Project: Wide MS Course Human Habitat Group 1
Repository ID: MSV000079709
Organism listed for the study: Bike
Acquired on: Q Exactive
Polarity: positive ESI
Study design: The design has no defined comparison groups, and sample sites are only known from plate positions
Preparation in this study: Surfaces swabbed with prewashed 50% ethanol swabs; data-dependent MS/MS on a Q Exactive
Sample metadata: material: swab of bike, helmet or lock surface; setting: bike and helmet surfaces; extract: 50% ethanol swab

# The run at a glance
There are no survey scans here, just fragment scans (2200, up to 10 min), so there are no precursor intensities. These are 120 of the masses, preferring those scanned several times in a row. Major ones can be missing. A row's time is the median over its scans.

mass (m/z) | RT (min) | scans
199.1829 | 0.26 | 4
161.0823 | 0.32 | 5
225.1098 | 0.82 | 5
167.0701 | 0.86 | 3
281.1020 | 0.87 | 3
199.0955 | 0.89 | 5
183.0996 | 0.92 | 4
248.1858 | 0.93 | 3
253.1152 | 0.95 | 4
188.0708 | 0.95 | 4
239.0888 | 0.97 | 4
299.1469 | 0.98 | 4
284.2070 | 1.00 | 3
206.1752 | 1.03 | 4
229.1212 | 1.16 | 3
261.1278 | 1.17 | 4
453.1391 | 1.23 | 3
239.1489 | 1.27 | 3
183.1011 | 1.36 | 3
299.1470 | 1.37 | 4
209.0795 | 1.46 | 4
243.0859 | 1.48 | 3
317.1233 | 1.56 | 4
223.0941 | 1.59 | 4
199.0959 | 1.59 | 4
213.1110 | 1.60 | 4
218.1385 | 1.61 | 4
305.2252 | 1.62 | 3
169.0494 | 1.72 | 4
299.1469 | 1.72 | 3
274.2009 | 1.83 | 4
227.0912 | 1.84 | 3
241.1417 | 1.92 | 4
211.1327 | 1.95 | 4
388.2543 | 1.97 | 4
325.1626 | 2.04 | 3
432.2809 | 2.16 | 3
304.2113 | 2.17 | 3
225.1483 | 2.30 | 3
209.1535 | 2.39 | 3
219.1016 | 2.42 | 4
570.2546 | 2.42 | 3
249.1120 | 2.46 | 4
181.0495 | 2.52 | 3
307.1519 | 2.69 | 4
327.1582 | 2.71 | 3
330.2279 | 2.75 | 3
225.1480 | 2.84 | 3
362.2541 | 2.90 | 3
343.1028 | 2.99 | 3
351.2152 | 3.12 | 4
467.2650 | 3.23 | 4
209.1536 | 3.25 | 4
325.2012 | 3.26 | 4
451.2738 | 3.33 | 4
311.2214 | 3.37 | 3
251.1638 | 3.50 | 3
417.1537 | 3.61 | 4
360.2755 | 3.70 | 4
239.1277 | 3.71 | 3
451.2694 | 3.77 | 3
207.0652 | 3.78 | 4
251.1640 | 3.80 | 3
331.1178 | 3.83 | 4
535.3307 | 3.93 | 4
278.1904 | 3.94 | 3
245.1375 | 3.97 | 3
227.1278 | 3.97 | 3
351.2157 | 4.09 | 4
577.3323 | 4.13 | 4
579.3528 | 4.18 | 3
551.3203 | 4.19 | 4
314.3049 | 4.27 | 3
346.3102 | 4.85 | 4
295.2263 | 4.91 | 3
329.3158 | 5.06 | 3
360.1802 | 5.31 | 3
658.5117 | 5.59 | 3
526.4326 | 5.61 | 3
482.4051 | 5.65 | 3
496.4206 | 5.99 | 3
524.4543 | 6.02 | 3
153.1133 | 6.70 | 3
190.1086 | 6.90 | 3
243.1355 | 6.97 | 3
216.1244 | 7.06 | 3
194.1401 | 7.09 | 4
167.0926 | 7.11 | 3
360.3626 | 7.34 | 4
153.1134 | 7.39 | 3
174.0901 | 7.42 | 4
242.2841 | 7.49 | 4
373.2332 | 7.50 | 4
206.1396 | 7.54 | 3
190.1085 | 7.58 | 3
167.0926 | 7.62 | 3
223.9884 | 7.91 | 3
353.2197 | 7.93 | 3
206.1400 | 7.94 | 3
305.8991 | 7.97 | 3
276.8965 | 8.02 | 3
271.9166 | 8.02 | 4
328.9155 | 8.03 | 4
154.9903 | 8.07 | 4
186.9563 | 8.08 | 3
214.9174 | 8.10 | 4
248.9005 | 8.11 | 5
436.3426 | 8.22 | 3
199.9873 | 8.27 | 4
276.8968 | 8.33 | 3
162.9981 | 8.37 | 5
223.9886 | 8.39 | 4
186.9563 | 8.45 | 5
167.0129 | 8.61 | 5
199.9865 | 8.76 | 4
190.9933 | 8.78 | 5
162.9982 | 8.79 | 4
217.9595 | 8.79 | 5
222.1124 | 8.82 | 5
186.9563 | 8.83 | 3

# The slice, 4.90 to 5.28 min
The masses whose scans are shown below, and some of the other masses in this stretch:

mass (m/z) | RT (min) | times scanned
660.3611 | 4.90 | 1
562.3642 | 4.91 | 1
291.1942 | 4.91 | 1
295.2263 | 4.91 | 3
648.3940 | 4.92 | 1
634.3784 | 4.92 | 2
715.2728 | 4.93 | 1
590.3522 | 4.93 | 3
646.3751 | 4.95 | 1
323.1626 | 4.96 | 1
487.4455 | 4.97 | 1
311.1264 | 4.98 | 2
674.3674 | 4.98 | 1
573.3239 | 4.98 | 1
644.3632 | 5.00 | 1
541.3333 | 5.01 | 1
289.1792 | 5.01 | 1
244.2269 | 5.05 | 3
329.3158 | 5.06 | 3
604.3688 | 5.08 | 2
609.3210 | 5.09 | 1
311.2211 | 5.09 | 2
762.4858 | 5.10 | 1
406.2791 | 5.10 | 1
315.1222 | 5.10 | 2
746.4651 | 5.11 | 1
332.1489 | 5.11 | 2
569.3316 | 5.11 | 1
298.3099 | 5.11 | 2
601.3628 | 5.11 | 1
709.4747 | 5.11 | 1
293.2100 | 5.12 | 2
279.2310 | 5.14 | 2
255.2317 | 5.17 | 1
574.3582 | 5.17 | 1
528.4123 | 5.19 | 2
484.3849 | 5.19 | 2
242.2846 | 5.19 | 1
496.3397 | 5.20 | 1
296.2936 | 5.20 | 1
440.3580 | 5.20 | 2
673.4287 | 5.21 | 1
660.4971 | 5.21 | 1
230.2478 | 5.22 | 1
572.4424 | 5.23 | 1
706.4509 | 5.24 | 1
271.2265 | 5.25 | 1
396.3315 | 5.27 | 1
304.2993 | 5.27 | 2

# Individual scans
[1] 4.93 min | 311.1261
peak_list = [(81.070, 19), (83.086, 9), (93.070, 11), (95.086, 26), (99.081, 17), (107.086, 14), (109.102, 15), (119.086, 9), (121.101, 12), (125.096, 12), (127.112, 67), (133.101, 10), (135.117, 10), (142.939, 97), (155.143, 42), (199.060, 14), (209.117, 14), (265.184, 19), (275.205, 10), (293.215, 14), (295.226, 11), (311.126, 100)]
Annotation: By mass alone: 135.117 C10H15+, 133.101 C10H13+, 127.112 C8H15O+, 119.086 C9H11+, 109.102 C8H13+, 107.086 C8H11+, 99.081 C6H11O+, 95.086 C7H11+, 93.070 C7H9+, 83.086 C6H11+, 81.070 C6H9+.

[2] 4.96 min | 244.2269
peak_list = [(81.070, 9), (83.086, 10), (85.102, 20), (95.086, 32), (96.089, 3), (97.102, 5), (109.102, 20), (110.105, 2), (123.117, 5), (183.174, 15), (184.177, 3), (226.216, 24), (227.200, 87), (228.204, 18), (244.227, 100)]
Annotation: Composition C14H30NO2+; not identified further.
Peak formulas, by exact mass: m/z 81.070 C6H9+; m/z 83.086 C6H11+; m/z 85.102 C6H13+; m/z 95.086 C7H11+; m/z 97.102 C7H13+; m/z 109.102 C8H13+; m/z 123.117 C9H15+; m/z 183.174 C12H23O+ loss of C2H7NO; m/z 226.216 C14H28NO+ loss of H2O; m/z 227.200 C14H27O2+ loss of NH3; m/z 244.227 C14H30NO2+ (precursor)

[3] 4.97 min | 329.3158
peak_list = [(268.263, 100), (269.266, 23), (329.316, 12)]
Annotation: [M+H]+ of C19H40N2O2; probably N,N-dimethyl-3-(tetradecanoylamino)propan-1-amine oxide, CCCCCCCCCCCCCC(=O)NCCC[N+](C)(C)[O-] or a near isomer. Likely class: Fatty Acyls.
Peak formulas, by exact mass: m/z 268.263 C17H34NO+ loss of C2H7NO; m/z 329.316 C19H41N2O2+ (precursor)

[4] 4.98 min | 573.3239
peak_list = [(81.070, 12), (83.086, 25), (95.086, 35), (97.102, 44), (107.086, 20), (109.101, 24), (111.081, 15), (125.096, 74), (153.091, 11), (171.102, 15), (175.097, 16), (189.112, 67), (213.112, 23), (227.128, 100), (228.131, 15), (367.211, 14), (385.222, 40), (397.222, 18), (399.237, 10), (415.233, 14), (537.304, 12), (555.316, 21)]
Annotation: Best ion formula, uncertain: C25H45N6O9+. This spectrum alone may not be enough to confirm it.
Peak formulas, by exact mass: m/z 81.070 C6H9+; m/z 83.086 C6H11+; m/z 95.086 C7H11+; m/z 97.102 C7H13+; m/z 107.086 C8H11+; m/z 109.101 C8H13+; m/z 111.081 C7H11O+; m/z 153.091 C9H13O2+; m/z 171.102 C9H15O3+; m/z 175.097 C8H15O4+; m/z 189.112 C9H17O4+; m/z 213.112 C11H17O4+; m/z 227.128 C12H19O4+; m/z 385.222 C20H33O7+; m/z 399.237 C21H35O7+; m/z 537.304 C25H41N6O7+ loss of 2 H2O; m/z 555.316 C25H43N6O8+ loss of H2O

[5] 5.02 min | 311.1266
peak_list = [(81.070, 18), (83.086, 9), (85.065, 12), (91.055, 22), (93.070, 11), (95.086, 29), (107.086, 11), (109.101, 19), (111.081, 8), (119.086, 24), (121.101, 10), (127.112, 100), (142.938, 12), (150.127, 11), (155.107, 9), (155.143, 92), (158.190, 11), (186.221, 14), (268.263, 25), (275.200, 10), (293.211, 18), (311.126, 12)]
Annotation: By mass alone: 155.107 C9H15O2+, 150.127 C10H16N+, 127.112 C8H15O+, 119.086 C9H11+, 111.081 C7H11O+, 109.101 C8H13+, 107.086 C8H11+, 95.086 C7H11+, 93.070 C7H9+, 91.055 C7H7+, 85.065 C5H9O+, 83.086 C6H11+, 81.070 C6H9+. Often a marker: 91.055 (benzyl or tropylium); isomers are possible. Tentative formulas, best first: C11H23N2O6S+ 0.28; C19H19O4+ 0.20.

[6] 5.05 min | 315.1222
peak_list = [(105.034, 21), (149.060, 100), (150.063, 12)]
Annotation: [M+H]+ of C18H18O5; probably Diethylene glycol dibenzoate, O=C(OCCOCCOC(=O)c1ccccc1)c1ccccc1 or a near isomer.
Possible structures for C18H18O5 [M+H]+ (probability): Diethylene glycol dibenzoate, O=C(OCCOCCOC(=O)c1ccccc1)c1ccccc1 (42%); none of these (58%)
Peak formulas, by exact mass: m/z 105.034 C7H5O+; m/z 149.060 C9H9O2+

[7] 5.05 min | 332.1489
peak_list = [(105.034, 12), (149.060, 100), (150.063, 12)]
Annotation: Best structure, with high confidence: Diethylene glycol dibenzoate, O=C(OCCOCCOC(=O)c1ccccc1)c1ccccc1 (C18H18O5, [M+NH4]+). Likely class: Benzene and substituted derivatives.
Possible structures for C18H18O5 [M+NH4]+ (probability): Diethylene glycol dibenzoate, O=C(OCCOCCOC(=O)c1ccccc1)c1ccccc1 (97%); none of these (3%)
Peak formulas, by exact mass: m/z 105.034 C7H5O+ benzoyl; m/z 149.060 C9H9O2+ (piece *CCOC(=O)c1ccccc1)

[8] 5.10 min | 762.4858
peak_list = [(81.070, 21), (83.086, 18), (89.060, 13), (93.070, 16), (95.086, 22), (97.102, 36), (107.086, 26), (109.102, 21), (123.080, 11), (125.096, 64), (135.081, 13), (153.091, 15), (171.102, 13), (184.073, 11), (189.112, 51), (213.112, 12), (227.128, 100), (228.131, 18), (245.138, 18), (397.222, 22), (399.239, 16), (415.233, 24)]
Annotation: By mass alone: 171.102 C9H15O3+, 109.102 C8H13+, 107.086 C8H11+, 97.102 C7H13+, 95.086 C7H11+, 93.070 C7H9+, 89.060 C4H9O2+, 83.086 C6H11+, 81.070 C6H9+.

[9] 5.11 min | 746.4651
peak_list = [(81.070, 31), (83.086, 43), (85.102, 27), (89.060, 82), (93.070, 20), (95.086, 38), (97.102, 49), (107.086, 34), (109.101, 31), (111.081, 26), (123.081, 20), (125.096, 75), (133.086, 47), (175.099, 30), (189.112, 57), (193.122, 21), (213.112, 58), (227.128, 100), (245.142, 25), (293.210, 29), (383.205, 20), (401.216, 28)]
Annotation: By mass alone: 133.086 C6H13O3+, 111.081 C7H11O+, 109.101 C8H13+, 107.086 C8H11+, 97.102 C7H13+, 95.086 C7H11+, 93.070 C7H9+, 89.060 C4H9O2+, 85.102 C6H13+, 83.086 C6H11+, 81.070 C6H9+. Often a marker: 133.086 (polyethylene glycol unit), 89.060 (polyethylene glycol unit); isomers are possible.

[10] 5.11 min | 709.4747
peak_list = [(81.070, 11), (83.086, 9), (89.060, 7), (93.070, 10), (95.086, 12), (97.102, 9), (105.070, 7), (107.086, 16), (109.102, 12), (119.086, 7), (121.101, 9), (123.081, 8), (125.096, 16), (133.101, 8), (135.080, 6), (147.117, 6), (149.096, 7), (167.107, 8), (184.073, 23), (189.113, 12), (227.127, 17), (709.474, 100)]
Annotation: By mass alone: 149.096 C10H13O+, 147.117 C11H15+, 133.101 C10H13+, 119.086 C9H11+, 109.102 C8H13+, 107.086 C8H11+, 105.070 C8H9+, 97.102 C7H13+, 95.086 C7H11+, 93.070 C7H9+, 89.060 C4H9O2+, 83.086 C6H11+, 81.070 C6H9+. Often a marker: 89.060 (polyethylene glycol unit); isomers are possible.

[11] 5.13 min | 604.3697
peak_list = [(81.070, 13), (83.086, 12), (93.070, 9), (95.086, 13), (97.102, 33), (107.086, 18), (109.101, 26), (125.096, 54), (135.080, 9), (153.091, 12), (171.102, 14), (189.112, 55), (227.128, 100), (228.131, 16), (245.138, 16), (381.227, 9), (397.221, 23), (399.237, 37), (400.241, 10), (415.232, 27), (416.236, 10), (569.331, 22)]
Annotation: Best ion formula, uncertain: C30H54NO11+.
Peak formulas, by exact mass: m/z 81.070 C6H9+; m/z 83.086 C6H11+; m/z 93.070 C7H9+; m/z 95.086 C7H11+; m/z 97.102 C7H13+; m/z 107.086 C8H11+; m/z 109.101 C8H13+; m/z 153.091 C9H13O2+; m/z 171.102 C9H15O3+; m/z 189.112 C9H17O4+; m/z 227.128 C12H19O4+; m/z 245.138 C12H21O5+; m/z 381.227 C21H33O6+; m/z 397.221 C21H33O7+; m/z 399.237 C21H35O7+; m/z 415.232 C21H35O8+; m/z 569.331 C30H49O10+ loss of H2O + NH3

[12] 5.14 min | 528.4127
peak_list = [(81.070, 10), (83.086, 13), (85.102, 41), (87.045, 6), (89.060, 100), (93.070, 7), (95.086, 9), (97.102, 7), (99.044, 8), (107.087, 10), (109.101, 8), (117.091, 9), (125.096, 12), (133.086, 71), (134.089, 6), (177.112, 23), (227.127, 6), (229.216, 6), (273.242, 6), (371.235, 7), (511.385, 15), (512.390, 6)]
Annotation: C26H58NO9+; most likely C26H54O9 as [M+NH4]+. No structure assigned.
Possible structures for C26H54O9 [M+NH4]+ (probability): CCCCCCCCCCOCCOCCOCCOCCOCCOCCOCCOCCO (46%); CC(C)CCCCCCCOCCOCCOCCOCCOCCOCCOCCOCCO (5%); none of these (49%)
Peak formulas, by exact mass: m/z 81.070 C6H9+; m/z 83.086 C6H11+; m/z 85.102 C6H13+; m/z 87.045 C4H7O2+; m/z 89.060 C4H9O2+; m/z 93.070 C7H9+; m/z 95.086 C7H11+; m/z 97.102 C7H13+; m/z 99.044 C5H7O2+; m/z 109.101 C8H13+; m/z 117.091 C6H13O2+; m/z 133.086 C6H13O3+; m/z 177.112 C8H17O4+; m/z 227.127 C12H19O4+; m/z 229.216 C14H29O2+; m/z 273.242 C16H33O3+; m/z 511.385 C26H55O9+ loss of NH3

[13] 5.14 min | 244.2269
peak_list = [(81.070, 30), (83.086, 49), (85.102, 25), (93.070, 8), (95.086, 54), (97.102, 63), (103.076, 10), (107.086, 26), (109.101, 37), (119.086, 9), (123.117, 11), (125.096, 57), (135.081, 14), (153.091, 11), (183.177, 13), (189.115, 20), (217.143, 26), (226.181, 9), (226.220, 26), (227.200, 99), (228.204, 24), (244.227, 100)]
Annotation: Composition C14H30NO2+; not identified further.
Peak formulas, by exact mass: m/z 81.070 C6H9+; m/z 83.086 C6H11+; m/z 85.102 C6H13+; m/z 93.070 C7H9+; m/z 95.086 C7H11+; m/z 97.102 C7H13+; m/z 103.076 C5H11O2+; m/z 107.086 C8H11+; m/z 109.101 C8H13+; m/z 119.086 C9H11+; m/z 123.117 C9H15+; m/z 227.200 C14H27O2+ loss of NH3; m/z 244.227 C14H30NO2+ (precursor)

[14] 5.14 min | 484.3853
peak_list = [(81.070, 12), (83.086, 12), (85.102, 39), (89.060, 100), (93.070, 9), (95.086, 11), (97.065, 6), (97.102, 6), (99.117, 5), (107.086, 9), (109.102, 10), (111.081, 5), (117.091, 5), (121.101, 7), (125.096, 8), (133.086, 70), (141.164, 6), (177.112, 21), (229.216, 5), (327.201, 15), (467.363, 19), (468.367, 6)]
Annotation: C24H54NO8+; most likely C24H50O8 as [M+NH4]+. No structure assigned.
Possible structures for C24H50O8 [M+NH4]+ (probability): CCCCCCCCCCOCCOCCOCCOCCOCCOCCOCCO (50%); none of these (50%)
Peak formulas, by exact mass: m/z 81.070 C6H9+; m/z 83.086 C6H11+; m/z 85.102 C6H13+; m/z 89.060 C4H9O2+; m/z 93.070 C7H9+; m/z 95.086 C7H11+; m/z 97.065 C6H9O+; m/z 97.102 C7H13+; m/z 99.117 C7H15+; m/z 107.086 C8H11+; m/z 109.102 C8H13+; m/z 111.081 C7H11O+; m/z 117.091 C6H13O2+; m/z 133.086 C6H13O3+; m/z 141.164 C10H21+; m/z 177.112 C8H17O4+; m/z 229.216 C14H29O2+; m/z 327.201 C14H31O8+

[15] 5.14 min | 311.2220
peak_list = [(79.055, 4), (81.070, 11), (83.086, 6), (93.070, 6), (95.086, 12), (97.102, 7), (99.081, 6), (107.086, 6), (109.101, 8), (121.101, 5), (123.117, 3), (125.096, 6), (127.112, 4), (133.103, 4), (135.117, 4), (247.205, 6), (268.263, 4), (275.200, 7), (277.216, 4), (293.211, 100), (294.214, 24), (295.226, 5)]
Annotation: Composition C18H31O4+; not identified further.
Peak formulas, by exact mass: m/z 79.055 C6H7+; m/z 81.070 C6H9+; m/z 83.086 C6H11+; m/z 93.070 C7H9+; m/z 95.086 C7H11+; m/z 97.102 C7H13+; m/z 99.081 C6H11O+; m/z 107.086 C8H11+; m/z 109.101 C8H13+; m/z 127.112 C8H15O+; m/z 135.117 C10H15+; m/z 247.205 C17H27O+ loss of CH2O2 + H2O; m/z 275.200 C18H27O2+ loss of 2 H2O; m/z 293.211 C18H29O3+ loss of H2O

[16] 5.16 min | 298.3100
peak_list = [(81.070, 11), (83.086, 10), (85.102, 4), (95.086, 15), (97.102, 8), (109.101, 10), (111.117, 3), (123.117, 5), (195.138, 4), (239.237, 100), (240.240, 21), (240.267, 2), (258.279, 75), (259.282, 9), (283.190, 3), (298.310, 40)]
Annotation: Composition C19H40NO+; not identified further.
Peak formulas, by exact mass: m/z 81.070 C6H9+; m/z 83.086 C6H11+; m/z 95.086 C7H11+; m/z 97.102 C7H13+; m/z 109.101 C8H13+; m/z 123.117 C9H15+; m/z 239.237 C16H31O+ loss of C3H9N; m/z 258.279 C16H36NO+ loss of C3H4; m/z 298.310 C19H40NO+ (precursor)

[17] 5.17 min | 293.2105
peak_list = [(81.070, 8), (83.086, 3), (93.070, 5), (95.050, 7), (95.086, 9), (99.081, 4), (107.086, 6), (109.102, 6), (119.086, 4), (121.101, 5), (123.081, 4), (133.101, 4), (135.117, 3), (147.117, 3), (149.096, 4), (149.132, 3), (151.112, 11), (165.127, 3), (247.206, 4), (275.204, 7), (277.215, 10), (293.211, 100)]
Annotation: Composition C18H29O3+; not identified further. Likely class: Fatty Acyls.
Peak formulas, by exact mass: m/z 81.070 C6H9+; m/z 83.086 C6H11+; m/z 93.070 C7H9+; m/z 95.050 C6H7O+; m/z 95.086 C7H11+; m/z 99.081 C6H11O+; m/z 107.086 C8H11+; m/z 109.102 C8H13+; m/z 119.086 C9H11+; m/z 133.101 C10H13+; m/z 135.117 C10H15+; m/z 147.117 C11H15+; m/z 149.096 C10H13O+; m/z 149.132 C11H17+; m/z 151.112 C10H15O+; m/z 165.127 C11H17O+; m/z 247.206 C17H27O+ loss of CH2O2; m/z 293.211 C18H29O3+ (precursor)

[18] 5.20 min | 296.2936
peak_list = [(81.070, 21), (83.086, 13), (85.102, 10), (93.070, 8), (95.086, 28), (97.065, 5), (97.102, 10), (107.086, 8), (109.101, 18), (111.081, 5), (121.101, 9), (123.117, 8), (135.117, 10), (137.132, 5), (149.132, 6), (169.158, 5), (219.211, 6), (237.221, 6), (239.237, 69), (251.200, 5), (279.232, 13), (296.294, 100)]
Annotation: By mass alone: 137.132 C10H17+, 123.117 C9H15+, 111.081 C7H11O+, 109.101 C8H13+, 97.102 C7H13+, 97.065 C6H9O+, 95.086 C7H11+, 93.070 C7H9+, 85.102 C6H13+, 83.086 C6H11+, 81.070 C6H9+. Tentative formulas, best first: C19H38NO+ 0.49.

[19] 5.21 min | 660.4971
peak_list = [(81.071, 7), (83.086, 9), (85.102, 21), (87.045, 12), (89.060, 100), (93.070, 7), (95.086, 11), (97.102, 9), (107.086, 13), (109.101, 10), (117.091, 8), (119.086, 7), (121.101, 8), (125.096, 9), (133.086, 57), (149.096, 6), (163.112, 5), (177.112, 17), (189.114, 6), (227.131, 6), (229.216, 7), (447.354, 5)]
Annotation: By mass alone: 163.112 C11H15O+, 133.086 C6H13O3+, 119.086 C9H11+, 117.091 C6H13O2+, 109.101 C8H13+, 107.086 C8H11+, 97.102 C7H13+, 95.086 C7H11+, 93.070 C7H9+, 89.060 C4H9O2+, 87.045 C4H7O2+, 85.102 C6H13+, 83.086 C6H11+, 81.071 C6H9+. Often a marker: 133.086 (polyethylene glycol unit), 89.060 (polyethylene glycol unit); isomers are possible.

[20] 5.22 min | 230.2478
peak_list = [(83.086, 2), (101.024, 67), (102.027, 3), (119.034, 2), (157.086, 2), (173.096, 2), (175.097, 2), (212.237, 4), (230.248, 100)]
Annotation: Best ion formula, uncertain: C14H32NO+. This spectrum alone may not be enough to confirm it.

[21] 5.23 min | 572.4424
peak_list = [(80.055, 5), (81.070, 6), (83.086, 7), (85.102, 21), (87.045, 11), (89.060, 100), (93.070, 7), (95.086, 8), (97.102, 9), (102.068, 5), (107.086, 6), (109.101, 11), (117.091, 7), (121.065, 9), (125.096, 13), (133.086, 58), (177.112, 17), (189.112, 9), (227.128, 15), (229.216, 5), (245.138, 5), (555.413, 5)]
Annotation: By mass alone: 133.086 C6H13O3+, 121.065 C8H9O+, 117.091 C6H13O2+, 109.101 C8H13+, 107.086 C8H11+, 97.102 C7H13+, 95.086 C7H11+, 93.070 C7H9+, 89.060 C4H9O2+, 87.045 C4H7O2+, 85.102 C6H13+, 83.086 C6H11+, 81.070 C6H9+. Often a marker: 133.086 (polyethylene glycol unit), 89.060 (polyethylene glycol unit); isomers are possible.

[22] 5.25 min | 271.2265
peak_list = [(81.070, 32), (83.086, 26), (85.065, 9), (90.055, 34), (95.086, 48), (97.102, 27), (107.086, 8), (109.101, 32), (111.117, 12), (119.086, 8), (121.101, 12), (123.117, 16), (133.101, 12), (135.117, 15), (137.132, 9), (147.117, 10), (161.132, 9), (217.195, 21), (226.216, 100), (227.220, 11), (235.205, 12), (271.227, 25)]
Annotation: C16H31O3+; most likely C16H30O3 as [M+H]+. No structure assigned.
Peak formulas, by exact mass: m/z 81.070 C6H9+; m/z 83.086 C6H11+; m/z 85.065 C5H9O+; m/z 95.086 C7H11+; m/z 97.102 C7H13+; m/z 107.086 C8H11+; m/z 109.101 C8H13+; m/z 111.117 C8H15+; m/z 119.086 C9H11+; m/z 123.117 C9H15+; m/z 133.101 C10H13+; m/z 135.117 C10H15+; m/z 137.132 C10H17+; m/z 147.117 C11H15+; m/z 217.195 C16H25+ loss of 3 H2O; m/z 235.205 C16H27O+ loss of 2 H2O; m/z 271.227 C16H31O3+ (precursor)

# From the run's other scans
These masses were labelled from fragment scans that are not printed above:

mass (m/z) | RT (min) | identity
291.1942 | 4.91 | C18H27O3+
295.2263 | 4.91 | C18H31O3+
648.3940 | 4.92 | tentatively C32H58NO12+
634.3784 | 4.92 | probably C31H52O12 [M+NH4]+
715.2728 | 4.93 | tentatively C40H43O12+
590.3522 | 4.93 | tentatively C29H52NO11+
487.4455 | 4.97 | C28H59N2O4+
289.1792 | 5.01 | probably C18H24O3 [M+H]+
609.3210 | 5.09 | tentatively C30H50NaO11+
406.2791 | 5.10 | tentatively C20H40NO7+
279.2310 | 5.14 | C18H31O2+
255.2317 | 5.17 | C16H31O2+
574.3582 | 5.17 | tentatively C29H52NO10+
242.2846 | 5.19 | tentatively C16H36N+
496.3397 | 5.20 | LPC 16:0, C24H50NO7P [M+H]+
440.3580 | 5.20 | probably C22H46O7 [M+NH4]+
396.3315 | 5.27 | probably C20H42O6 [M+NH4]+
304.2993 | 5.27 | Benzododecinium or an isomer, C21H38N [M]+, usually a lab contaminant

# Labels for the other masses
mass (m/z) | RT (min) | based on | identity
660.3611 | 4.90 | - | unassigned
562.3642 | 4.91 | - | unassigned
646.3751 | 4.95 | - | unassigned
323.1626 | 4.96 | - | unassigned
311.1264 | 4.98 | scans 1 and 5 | unassigned
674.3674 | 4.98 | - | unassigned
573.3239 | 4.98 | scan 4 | tentatively C25H45N6O9+
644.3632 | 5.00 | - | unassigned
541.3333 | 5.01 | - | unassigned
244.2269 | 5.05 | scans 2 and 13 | C14H30NO2+
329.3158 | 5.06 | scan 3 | likely N,N-dimethyl-3-(tetradecanoylamino)propan-1-amine oxide or an isomer, C19H40N2O2 [M+H]+, usually a lab contaminant
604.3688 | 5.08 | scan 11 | tentatively C30H54NO11+
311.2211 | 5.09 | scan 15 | C18H31O4+
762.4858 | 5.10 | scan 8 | unassigned
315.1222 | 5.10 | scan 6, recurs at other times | likely Diethylene glycol dibenzoate or an isomer, C18H18O5 [M+H]+, usually a lab contaminant (perhaps background, or a peak's tail)
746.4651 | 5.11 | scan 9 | unassigned
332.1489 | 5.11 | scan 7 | Diethylene glycol dibenzoate, C18H18O5 [M+NH4]+, usually a lab contaminant
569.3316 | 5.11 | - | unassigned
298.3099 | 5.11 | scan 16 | C19H40NO+
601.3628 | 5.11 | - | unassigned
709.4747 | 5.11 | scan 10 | unassigned
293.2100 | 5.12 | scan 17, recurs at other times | C18H29O3+ (perhaps background, or a peak's tail)
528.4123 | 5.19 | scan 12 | probably C26H54O9 [M+NH4]+
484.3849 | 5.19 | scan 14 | probably C24H50O8 [M+NH4]+
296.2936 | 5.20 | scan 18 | unassigned
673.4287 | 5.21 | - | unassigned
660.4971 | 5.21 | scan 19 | unassigned
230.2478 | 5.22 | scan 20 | tentatively C14H32NO+
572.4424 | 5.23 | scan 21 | unassigned
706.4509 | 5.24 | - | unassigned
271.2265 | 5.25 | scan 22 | probably C16H30O3 [M+H]+